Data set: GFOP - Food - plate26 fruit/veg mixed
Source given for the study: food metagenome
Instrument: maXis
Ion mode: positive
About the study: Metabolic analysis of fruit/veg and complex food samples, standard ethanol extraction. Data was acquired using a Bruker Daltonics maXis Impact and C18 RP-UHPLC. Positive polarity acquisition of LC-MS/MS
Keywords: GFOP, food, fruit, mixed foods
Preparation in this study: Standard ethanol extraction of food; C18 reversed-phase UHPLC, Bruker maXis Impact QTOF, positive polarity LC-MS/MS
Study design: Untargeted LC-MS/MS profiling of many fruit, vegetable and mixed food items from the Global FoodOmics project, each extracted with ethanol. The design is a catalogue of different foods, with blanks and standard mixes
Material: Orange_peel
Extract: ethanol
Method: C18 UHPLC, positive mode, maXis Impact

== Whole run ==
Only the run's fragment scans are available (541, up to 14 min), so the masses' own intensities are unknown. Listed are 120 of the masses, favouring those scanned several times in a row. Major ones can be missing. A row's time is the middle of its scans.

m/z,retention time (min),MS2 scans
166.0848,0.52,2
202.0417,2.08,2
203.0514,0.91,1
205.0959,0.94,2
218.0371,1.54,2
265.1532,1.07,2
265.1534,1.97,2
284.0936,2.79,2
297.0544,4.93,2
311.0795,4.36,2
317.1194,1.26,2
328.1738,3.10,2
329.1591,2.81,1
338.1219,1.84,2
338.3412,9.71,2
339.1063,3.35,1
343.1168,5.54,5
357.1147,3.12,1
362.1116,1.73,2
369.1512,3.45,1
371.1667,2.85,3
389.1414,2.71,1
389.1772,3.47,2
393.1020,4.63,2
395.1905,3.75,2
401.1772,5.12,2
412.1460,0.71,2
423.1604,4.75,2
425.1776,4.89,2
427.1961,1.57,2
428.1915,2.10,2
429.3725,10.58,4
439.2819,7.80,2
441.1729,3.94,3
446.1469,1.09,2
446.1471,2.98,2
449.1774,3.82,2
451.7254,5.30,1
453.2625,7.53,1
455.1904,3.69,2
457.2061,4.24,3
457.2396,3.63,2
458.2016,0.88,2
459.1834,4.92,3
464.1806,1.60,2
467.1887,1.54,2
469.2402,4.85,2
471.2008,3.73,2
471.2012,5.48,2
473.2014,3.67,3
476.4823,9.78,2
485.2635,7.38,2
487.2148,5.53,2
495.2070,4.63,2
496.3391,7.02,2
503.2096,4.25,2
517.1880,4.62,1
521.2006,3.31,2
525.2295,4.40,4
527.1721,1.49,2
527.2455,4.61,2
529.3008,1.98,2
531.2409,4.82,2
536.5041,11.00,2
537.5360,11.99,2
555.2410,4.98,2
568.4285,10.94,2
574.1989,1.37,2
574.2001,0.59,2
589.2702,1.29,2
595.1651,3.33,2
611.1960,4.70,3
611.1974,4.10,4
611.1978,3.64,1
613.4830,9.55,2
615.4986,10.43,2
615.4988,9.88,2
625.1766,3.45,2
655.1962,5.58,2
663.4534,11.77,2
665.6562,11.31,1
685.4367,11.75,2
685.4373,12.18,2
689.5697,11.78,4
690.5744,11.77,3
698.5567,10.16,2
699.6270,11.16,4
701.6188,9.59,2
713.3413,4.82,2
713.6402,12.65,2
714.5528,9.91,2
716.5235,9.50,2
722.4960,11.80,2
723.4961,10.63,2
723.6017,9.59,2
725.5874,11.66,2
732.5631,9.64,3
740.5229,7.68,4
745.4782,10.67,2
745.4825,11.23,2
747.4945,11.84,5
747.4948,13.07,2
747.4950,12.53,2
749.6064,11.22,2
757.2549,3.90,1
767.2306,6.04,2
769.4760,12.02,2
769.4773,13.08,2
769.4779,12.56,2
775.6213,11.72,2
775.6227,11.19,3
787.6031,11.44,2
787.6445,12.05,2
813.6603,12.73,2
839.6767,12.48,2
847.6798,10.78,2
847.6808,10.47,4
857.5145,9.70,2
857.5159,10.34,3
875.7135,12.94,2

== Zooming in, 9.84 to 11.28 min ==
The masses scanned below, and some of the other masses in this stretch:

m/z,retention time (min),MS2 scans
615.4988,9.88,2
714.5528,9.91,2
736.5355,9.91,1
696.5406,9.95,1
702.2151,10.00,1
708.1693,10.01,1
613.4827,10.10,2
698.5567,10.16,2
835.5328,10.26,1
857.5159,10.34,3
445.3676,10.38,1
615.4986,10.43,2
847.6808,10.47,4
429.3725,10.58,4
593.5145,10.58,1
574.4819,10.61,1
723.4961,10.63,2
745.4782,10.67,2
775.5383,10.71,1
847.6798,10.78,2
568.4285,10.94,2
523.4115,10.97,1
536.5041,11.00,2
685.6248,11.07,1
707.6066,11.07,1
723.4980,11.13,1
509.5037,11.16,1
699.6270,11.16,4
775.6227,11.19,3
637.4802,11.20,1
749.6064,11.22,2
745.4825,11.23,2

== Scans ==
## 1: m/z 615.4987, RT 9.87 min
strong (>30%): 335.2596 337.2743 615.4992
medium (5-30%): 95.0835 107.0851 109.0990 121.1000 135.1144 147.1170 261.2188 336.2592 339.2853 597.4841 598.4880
Composition C39H67O5+; not identified further. (p = 1.00).
Fragment ions: m/z 95.0835 C7H11+; m/z 107.0851 C8H11+; m/z 109.0990 C8H13+; m/z 121.1000 C9H13+; m/z 135.1144 C10H15+; m/z 147.1170 C11H15+; m/z 261.2188 C18H29O+; m/z 337.2743 C21H37O3+; m/z 339.2853 C21H39O3+; m/z 597.4841 C39H65O4+ (H2O lost); m/z 615.4992 C39H67O5+ (precursor)

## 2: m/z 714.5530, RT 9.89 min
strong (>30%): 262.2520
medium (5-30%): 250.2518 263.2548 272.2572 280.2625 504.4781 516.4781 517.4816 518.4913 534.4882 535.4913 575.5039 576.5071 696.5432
Tentatively the lipid HexCer 34:2;O3 (C40H75NO9, [M+H]+). (p = 0.54).
Fragment ions: m/z 250.2518 C17H32N+; m/z 262.2520 C18H32N+; m/z 272.2572 C16H34NO2+; m/z 280.2625 C18H34NO+; m/z 504.4781 C33H62NO2+; m/z 516.4781 C34H62NO2+; m/z 518.4913 C34H64NO2+; m/z 534.4882 C34H64NO3+; m/z 575.5039 C37H67O4+

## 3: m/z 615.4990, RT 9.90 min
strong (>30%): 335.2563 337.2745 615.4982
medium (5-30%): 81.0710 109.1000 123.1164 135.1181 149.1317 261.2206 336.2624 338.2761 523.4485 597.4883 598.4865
Composition C39H67O5+; not identified further. (p = 1.00).
Fragment ions: m/z 109.1000 C8H13+; m/z 123.1164 C9H15+; m/z 149.1317 C11H17+; m/z 261.2206 C18H29O+; m/z 335.2563 C21H35O3+; m/z 523.4485 C36H59O2+ (C3H8O3 lost); m/z 597.4883 C39H65O4+ (H2O lost); m/z 615.4982 C39H67O5+ (precursor)

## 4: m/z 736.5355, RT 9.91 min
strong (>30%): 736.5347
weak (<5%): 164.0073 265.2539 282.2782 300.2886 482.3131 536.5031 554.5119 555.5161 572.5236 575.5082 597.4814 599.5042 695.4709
Elutes with scan 2, and together they fit one molecule, C40H75NO9, as [M+H]+ there and [M+Na]+ here. Tentatively the lipid HexCer 34:2;O3 (C40H75NO9, [M+Na]+). Another ion of the same compound would help confirm this. (p = 0.87).
Fragment ions: m/z 282.2782 C18H36NO+; m/z 300.2886 C18H38NO2+; m/z 536.5031 C34H66NO3+; m/z 554.5119 C34H68NO4+; m/z 572.5236 C34H70NO5+; m/z 736.5347 C40H75NNaO9+ (precursor)

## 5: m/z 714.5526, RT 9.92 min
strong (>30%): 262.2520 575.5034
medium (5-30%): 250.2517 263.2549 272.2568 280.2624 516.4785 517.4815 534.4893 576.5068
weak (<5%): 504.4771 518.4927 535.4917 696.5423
Tentatively the lipid HexCer 34:2;O3 (C40H75NO9, [M+H]+). (p = 0.54).
Fragment ions: m/z 250.2517 C17H32N+; m/z 262.2520 C18H32N+; m/z 272.2568 C16H34NO2+; m/z 280.2624 C18H34NO+; m/z 504.4771 C33H62NO2+; m/z 516.4785 C34H62NO2+; m/z 518.4927 C34H64NO2+; m/z 575.5034 C37H67O4+; m/z 696.5423 C40H74NO8+ (H2O lost)

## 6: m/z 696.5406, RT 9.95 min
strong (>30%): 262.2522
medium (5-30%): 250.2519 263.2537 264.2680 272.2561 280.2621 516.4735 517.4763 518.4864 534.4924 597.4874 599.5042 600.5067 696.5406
Elutes with scan 2, and the two masses fit one molecule, C40H75NO9, as [M+H]+ there and [M+H-H2O]+ here. From this scan alone: Tentatively the lipid HexCer 34:3;O2 (C40H73NO8, [M+H]+). (p = 0.63).
Fragment ions: m/z 250.2519 C17H32N+; m/z 262.2522 C18H32N+; m/z 264.2680 C18H34N+; m/z 272.2561 C16H34NO2+; m/z 280.2621 C18H34NO+; m/z 516.4735 C34H62NO2+; m/z 518.4864 C34H64NO2+; m/z 597.4874 C39H65O4+; m/z 696.5406 C40H74NO8+ (precursor)

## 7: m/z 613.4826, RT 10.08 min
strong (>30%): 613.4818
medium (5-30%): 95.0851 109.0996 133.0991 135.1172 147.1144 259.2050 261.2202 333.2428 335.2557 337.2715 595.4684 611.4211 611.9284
Ion C39H65O5+, likely [M+H]+ of C39H64O5; structure open. (p = 0.96).
Fragment ions: m/z 95.0851 C7H11+; m/z 109.0996 C8H13+; m/z 133.0991 C10H13+; m/z 135.1172 C10H15+; m/z 147.1144 C11H15+; m/z 259.2050 C18H27O+; m/z 261.2202 C18H29O+; m/z 333.2428 C21H33O3+; m/z 335.2557 C21H35O3+; m/z 337.2715 C21H37O3+; m/z 595.4684 C39H63O4+ (H2O lost); m/z 613.4818 C39H65O5+ (precursor)

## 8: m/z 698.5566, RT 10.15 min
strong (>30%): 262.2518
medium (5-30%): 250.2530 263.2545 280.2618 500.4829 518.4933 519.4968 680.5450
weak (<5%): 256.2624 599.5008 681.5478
Ion C40H76NO8+, likely [M+H]+ of C40H75NO8; structure open. (p = 0.99).
Fragment ions: m/z 250.2530 C17H32N+; m/z 262.2518 C18H32N+; m/z 280.2618 C18H34NO+; m/z 500.4829 C34H62NO+; m/z 518.4933 C34H64NO2+; m/z 680.5450 C40H74NO7+ (H2O lost)

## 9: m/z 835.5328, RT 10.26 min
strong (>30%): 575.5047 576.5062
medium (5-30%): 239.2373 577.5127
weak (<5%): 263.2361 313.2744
Composition C43H80O13P+; not identified further.

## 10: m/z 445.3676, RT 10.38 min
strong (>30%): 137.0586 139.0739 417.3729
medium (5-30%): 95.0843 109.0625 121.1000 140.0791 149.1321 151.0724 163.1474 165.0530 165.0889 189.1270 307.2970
Composition C29H49O3+; not identified further. (p = 0.98).
Fragment ions: m/z 95.0843 C7H11+; m/z 109.0625 C7H9O+; m/z 121.1000 C9H13+; m/z 137.0586 C8H9O2+; m/z 139.0739 C8H11O2+; m/z 149.1321 C11H17+; m/z 151.0724 C9H11O2+; m/z 163.1474 C12H19+; m/z 165.0530 C9H9O3+; m/z 165.0889 C10H13O2+; m/z 189.1270 C13H17O+; m/z 307.2970 C21H39O+; m/z 417.3729 C28H49O2+ (CO lost)

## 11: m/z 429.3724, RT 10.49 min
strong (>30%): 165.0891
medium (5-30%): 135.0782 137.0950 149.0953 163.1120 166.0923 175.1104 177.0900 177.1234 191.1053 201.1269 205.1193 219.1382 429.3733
Composition C29H49O2+; not identified further. (p = 0.99). Likely class: Prenol lipids.
Chance of each structure: 0.12 Cc1c(C)c2c(c(C)c1O)C=CC(C)(CCCC(C)CCCC(C)CCCC(C)C)O2 as [M+H]+; 0.09 Tocopherylquinone, CC1=C(C)C(=O)C(CCC(C)(O)CCCC(C)CCCC(C)CCCC(C)C)=C(C)C1=O as [M+H-H2O]+; 0.04 Cc1c(C)c2c(c(C)c1O)CCC(C)(CCCC(C)CCCC(C)CCCC(C)(C)O)O2 as [M+H-H2O]+; 0.03 13-hydroxy-alpha-tocopherol, Cc1c(C)c2c(c(C)c1O)CCC(C)(CCCC(C)CCCC(C)CCCC(C)CO)O2 as [M+H-H2O]+; 0.72 other
Fragment ions: m/z 135.0782 C9H11O+; m/z 137.0950 C9H13O+; m/z 149.0953 C10H13O+; m/z 163.1120 C11H15O+; m/z 165.0891 C10H13O2+; m/z 175.1104 C12H15O+; m/z 177.0900 C11H13O2+; m/z 191.1053 C12H15O2+; m/z 201.1269 C14H17O+; m/z 205.1193 C13H17O2+; m/z 219.1382 C14H19O2+; m/z 429.3733 C29H49O2+ (precursor)

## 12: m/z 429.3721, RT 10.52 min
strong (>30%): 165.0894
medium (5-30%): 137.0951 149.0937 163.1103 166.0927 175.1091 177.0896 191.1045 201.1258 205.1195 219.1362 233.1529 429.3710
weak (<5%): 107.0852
Ion C29H49O2+, likely [M+H]+ of C29H48O2; structure open. (p = 0.72). Likely class: Prenol lipids.
Fragment ions: m/z 107.0852 C8H11+; m/z 137.0951 C9H13O+; m/z 149.0937 C10H13O+; m/z 163.1103 C11H15O+; m/z 165.0894 C10H13O2+; m/z 175.1091 C12H15O+; m/z 177.0896 C11H13O2+; m/z 191.1045 C12H15O2+; m/z 201.1258 C14H17O+; m/z 205.1195 C13H17O2+; m/z 219.1362 C14H19O2+; m/z 233.1529 C15H21O2+; m/z 429.3710 C29H49O2+ (precursor)

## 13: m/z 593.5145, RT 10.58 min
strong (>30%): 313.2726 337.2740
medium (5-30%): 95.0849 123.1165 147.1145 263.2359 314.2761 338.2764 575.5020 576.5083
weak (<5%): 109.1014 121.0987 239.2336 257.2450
Ion C37H69O5+, likely [M+H]+ of C37H68O5; structure open. (p = 1.00).
Fragment ions: m/z 95.0849 C7H11+; m/z 121.0987 C9H13+; m/z 123.1165 C9H15+; m/z 147.1145 C11H15+; m/z 239.2336 C16H31O+; m/z 257.2450 C16H33O2+; m/z 263.2359 C18H31O+; m/z 313.2726 C19H37O3+; m/z 337.2740 C21H37O3+; m/z 575.5020 C37H67O4+ (H2O lost)

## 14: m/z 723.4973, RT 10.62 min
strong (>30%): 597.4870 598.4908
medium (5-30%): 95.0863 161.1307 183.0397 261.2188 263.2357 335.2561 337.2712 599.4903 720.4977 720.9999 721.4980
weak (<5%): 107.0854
Ion C41H72O8P+, likely [M+H]+ of C41H71O8P; structure open. (p = 0.96).
Fragment ions: m/z 95.0863 C7H11+; m/z 107.0854 C8H11+; m/z 161.1307 C12H17+; m/z 183.0397 C5H12O5P+; m/z 261.2188 C18H29O+; m/z 263.2357 C18H31O+; m/z 335.2561 C21H35O3+; m/z 337.2712 C21H37O3+; m/z 597.4870 C39H65O4+

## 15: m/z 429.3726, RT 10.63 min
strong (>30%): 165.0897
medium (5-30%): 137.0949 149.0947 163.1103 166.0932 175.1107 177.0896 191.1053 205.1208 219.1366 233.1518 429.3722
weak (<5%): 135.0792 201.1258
Composition C29H49O2+; not identified further. (p = 0.99).
Chance of each structure: 0.12 Cc1c(C)c2c(c(C)c1O)C=CC(C)(CCCC(C)CCCC(C)CCCC(C)C)O2 as [M+H]+; 0.09 Tocopherylquinone, CC1=C(C)C(=O)C(CCC(C)(O)CCCC(C)CCCC(C)CCCC(C)C)=C(C)C1=O as [M+H-H2O]+; 0.04 Cc1c(C)c2c(c(C)c1O)CCC(C)(CCCC(C)CCCC(C)CCCC(C)(C)O)O2 as [M+H-H2O]+; 0.03 13-hydroxy-alpha-tocopherol, Cc1c(C)c2c(c(C)c1O)CCC(C)(CCCC(C)CCCC(C)CCCC(C)CO)O2 as [M+H-H2O]+; 0.72 other
Fragment ions: m/z 137.0949 C9H13O+; m/z 149.0947 C10H13O+; m/z 163.1103 C11H15O+; m/z 165.0897 C10H13O2+; m/z 175.1107 C12H15O+; m/z 177.0896 C11H13O2+; m/z 191.1053 C12H15O2+; m/z 201.1258 C14H17O+; m/z 205.1208 C13H17O2+; m/z 219.1366 C14H19O2+; m/z 233.1518 C15H21O2+; m/z 429.3722 C29H49O2+ (precursor)

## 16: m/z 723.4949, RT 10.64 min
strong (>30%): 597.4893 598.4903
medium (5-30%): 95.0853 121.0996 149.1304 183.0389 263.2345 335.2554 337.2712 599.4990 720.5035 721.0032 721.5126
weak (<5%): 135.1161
Ion C41H72O8P+, likely [M+H]+ of C41H71O8P; structure open.

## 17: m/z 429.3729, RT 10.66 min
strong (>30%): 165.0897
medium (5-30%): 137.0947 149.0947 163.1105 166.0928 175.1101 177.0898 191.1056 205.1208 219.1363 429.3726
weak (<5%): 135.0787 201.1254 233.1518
Composition C29H49O2+; not identified further. (p = 0.99). Likely class: Prenol lipids.
Chance of each structure: 0.12 Cc1c(C)c2c(c(C)c1O)C=CC(C)(CCCC(C)CCCC(C)CCCC(C)C)O2 as [M+H]+; 0.09 Tocopherylquinone, CC1=C(C)C(=O)C(CCC(C)(O)CCCC(C)CCCC(C)CCCC(C)C)=C(C)C1=O as [M+H-H2O]+; 0.04 Cc1c(C)c2c(c(C)c1O)CCC(C)(CCCC(C)CCCC(C)CCCC(C)(C)O)O2 as [M+H-H2O]+; 0.03 13-hydroxy-alpha-tocopherol, Cc1c(C)c2c(c(C)c1O)CCC(C)(CCCC(C)CCCC(C)CCCC(C)CO)O2 as [M+H-H2O]+; 0.72 other
Fragment ions: m/z 135.0787 C9H11O+; m/z 137.0947 C9H13O+; m/z 149.0947 C10H13O+; m/z 163.1105 C11H15O+; m/z 165.0897 C10H13O2+; m/z 175.1101 C12H15O+; m/z 177.0898 C11H13O2+; m/z 191.1056 C12H15O2+; m/z 201.1254 C14H17O+; m/z 205.1208 C13H17O2+; m/z 219.1363 C14H19O2+; m/z 233.1518 C15H21O2+; m/z 429.3726 C29H49O2+ (precursor)

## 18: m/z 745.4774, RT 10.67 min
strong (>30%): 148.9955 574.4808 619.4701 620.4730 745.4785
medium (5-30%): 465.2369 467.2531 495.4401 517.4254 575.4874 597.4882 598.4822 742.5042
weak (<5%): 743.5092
Comes out with scan 14, and together they fit one molecule, C41H71O8P, as [M+H]+ there and [M+Na]+ here. That would make the ion C41H71NaO8P+.
Chance of each structure for C41H71O8P [M+Na]+: 0.47 CCC=CCC=CCC=CCCCCCCCC(=O)OC(COC(=O)CCCCCCCC=CCC=CCCCCC)COP(=O)(O)OCC; 0.03 CCC=CCC=CCC=CCCCCCCCCCC(=O)OC(COC(=O)CCCCCCCC=CCC=CCCC)COP(=O)(O)OCC; 0.50 other
Fragment ions: m/z 148.9955 C2H7NaO4P+; m/z 495.4401 C31H59O4+; m/z 517.4254 C33H57O4+; m/z 597.4882 C39H65O4+; m/z 745.4785 C41H71NaO8P+ (precursor)

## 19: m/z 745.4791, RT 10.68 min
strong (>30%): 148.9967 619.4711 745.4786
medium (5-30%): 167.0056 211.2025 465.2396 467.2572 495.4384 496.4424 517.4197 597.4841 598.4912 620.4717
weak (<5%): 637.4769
Appears at about the same time as scan 14, and the two masses fit one molecule, C41H71O8P, as [M+H]+ there and [M+Na]+ here. The ion is then C41H71NaO8P+.
Fragment ions: m/z 148.9967 C2H7NaO4P+; m/z 167.0056 C2H9NaO5P+; m/z 211.2025 C14H27O+; m/z 745.4786 C41H71NaO8P+ (precursor)

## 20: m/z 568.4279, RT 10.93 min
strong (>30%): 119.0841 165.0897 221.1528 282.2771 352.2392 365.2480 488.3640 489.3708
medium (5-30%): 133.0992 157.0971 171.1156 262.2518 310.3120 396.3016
No formula scored well. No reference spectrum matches.

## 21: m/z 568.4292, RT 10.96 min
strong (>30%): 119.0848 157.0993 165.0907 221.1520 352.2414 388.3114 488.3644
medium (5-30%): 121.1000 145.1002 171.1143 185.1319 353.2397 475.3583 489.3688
By mass alone: 145.1002 C11H13+, 119.0848 C9H11+. Tentative formulas, best first: C31H58N3O6+, score 0.13. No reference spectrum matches.

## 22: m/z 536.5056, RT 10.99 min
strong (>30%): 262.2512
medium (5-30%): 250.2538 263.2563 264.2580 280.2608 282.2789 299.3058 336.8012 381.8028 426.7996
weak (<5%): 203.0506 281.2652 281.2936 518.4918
Tentatively the lipid Cer 34:2;O2 (C34H65NO3, [M+H]+). (p = 0.53).
Fragment ions: m/z 262.2512 C18H32N+; m/z 280.2608 C18H34NO+; m/z 282.2789 C18H36NO+; m/z 518.4918 C34H64NO2+ (H2O lost)

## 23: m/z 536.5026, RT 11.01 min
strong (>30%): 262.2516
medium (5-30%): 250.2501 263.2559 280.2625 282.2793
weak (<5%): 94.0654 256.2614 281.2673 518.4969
Tentatively the lipid Cer 34:2;O2 (C34H65NO3, [M+H]+). (p = 0.54).
Fragment ions: m/z 250.2501 C17H32N+; m/z 262.2516 C18H32N+; m/z 280.2625 C18H34NO+; m/z 282.2793 C18H36NO+

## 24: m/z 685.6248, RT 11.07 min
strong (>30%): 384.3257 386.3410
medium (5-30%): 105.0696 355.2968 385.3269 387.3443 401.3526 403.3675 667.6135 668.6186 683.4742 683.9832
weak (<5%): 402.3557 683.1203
Ion formula probably C44H81N2O3+. (p = 0.59).
Chance of each structure for C44H80N2O3 [M+H]+: 0.26 CCCCCCCCCCCCCCCCCC(=O)NCc1cccc(CNC(=O)CCCCCCCCCCC(O)CCCCCC)c1; 0.74 other
Fragment ions: m/z 105.0696 C8H9+; m/z 355.2968 C25H39O+; m/z 384.3257 C26H42NO+; m/z 386.3410 C26H44NO+; m/z 401.3526 C26H45N2O+; m/z 403.3675 C26H47N2O+; m/z 667.6135 C44H79N2O2+ (H2O lost)

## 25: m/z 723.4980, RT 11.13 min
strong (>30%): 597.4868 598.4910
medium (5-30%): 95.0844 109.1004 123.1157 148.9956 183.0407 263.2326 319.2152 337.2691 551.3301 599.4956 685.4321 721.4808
Ion C41H72O8P+, likely [M+H]+ of C41H71O8P; structure open. (p = 0.95).
Fragment ions: m/z 95.0844 C7H11+; m/z 109.1004 C8H13+; m/z 123.1157 C9H15+; m/z 263.2326 C18H31O+; m/z 337.2691 C21H37O3+; m/z 597.4868 C39H65O4+

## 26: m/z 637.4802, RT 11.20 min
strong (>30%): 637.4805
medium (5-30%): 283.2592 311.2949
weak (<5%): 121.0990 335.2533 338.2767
Ion formula probably C41H65O5+.
Fragment ions: m/z 121.0990 C9H13+; m/z 283.2592 C18H35O2+; m/z 311.2949 C20H39O2+; m/z 335.2533 C21H35O3+; m/z 637.4805 C41H65O5+ (precursor)

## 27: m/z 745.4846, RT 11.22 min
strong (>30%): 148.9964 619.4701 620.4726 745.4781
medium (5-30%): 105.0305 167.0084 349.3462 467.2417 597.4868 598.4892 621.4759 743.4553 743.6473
Ion C41H71NaO8P+, likely [M+Na]+ of C41H71O8P; structure open. (p = 0.93). Likely class: Glycerophospholipids.
Fragment ions: m/z 105.0305 C5H6NaO+; m/z 148.9964 C2H7NaO4P+; m/z 349.3462 C24H45O+; m/z 597.4868 C39H65O4+; m/z 745.4781 C41H71NaO8P+ (precursor)

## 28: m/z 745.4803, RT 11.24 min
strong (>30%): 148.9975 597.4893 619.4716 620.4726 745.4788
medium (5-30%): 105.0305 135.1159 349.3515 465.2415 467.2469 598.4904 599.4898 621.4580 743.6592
Ion C41H71NaO8P+, likely [M+Na]+ of C41H71O8P; structure open.

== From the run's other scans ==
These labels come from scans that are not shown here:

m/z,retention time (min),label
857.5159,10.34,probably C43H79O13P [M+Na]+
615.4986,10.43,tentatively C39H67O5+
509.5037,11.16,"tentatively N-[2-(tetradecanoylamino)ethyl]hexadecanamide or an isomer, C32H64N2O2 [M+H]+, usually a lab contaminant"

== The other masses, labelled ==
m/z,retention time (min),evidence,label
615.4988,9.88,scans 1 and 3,C39H67O5+
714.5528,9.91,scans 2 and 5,"tentatively HexCer 34:2;O3, C40H75NO9 [M+H]+"
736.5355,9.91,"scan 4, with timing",probably [M+Na]+ of the molecule that gives 714.5528 (tentatively HexCer 34:2;O3)
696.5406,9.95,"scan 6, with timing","tentatively HexCer 34:3;O2, C40H73NO8 [M+H]+, though it may just be [M+H-H2O]+ of the molecule that gives 714.5528 (tentatively HexCer 34:2;O3)"
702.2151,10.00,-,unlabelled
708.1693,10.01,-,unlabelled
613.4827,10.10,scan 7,probably C39H64O5 [M+H]+
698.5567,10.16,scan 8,probably C40H75NO8 [M+H]+
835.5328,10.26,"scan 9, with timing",probably [M+H]+ of the molecule that gives 857.5159 (C43H79O13P)
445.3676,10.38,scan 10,C29H49O3+
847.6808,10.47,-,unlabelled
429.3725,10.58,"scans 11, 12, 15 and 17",probably C29H48O2 [M+H]+
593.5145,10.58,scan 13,probably C37H68O5 [M+H]+
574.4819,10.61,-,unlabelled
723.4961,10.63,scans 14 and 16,probably C41H71O8P [M+H]+
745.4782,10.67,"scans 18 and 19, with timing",probably [M+Na]+ of the molecule that gives 723.4961 (C41H71O8P)
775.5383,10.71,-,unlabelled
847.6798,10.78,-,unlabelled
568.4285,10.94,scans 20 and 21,unlabelled
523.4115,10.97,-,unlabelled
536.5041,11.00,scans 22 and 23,"tentatively Cer 34:2;O2, C34H65NO3 [M+H]+"
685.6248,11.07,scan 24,tentatively C44H81N2O3+
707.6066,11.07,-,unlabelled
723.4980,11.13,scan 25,probably C41H71O8P [M+H]+
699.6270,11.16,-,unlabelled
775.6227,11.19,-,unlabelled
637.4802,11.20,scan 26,tentatively C41H65O5+
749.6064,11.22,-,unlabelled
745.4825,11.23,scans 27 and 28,probably C41H71O8P [M+Na]+

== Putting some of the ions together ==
- At 9.91 min, 2 masses probably come from one molecule, tentatively HexCer 34:2;O3 (C40H75NO9): 714.5528 [M+H]+ and 736.5355 [M+Na]+.
- At 10.34 min, 2 masses probably come from one molecule, C43H79O13P: 857.5159 [M+Na]+ and 835.5328 [M+H]+.
- At 10.63 min, 2 masses probably come from one molecule, C41H71O8P: 723.4961 [M+H]+ and 745.4782 [M+Na]+.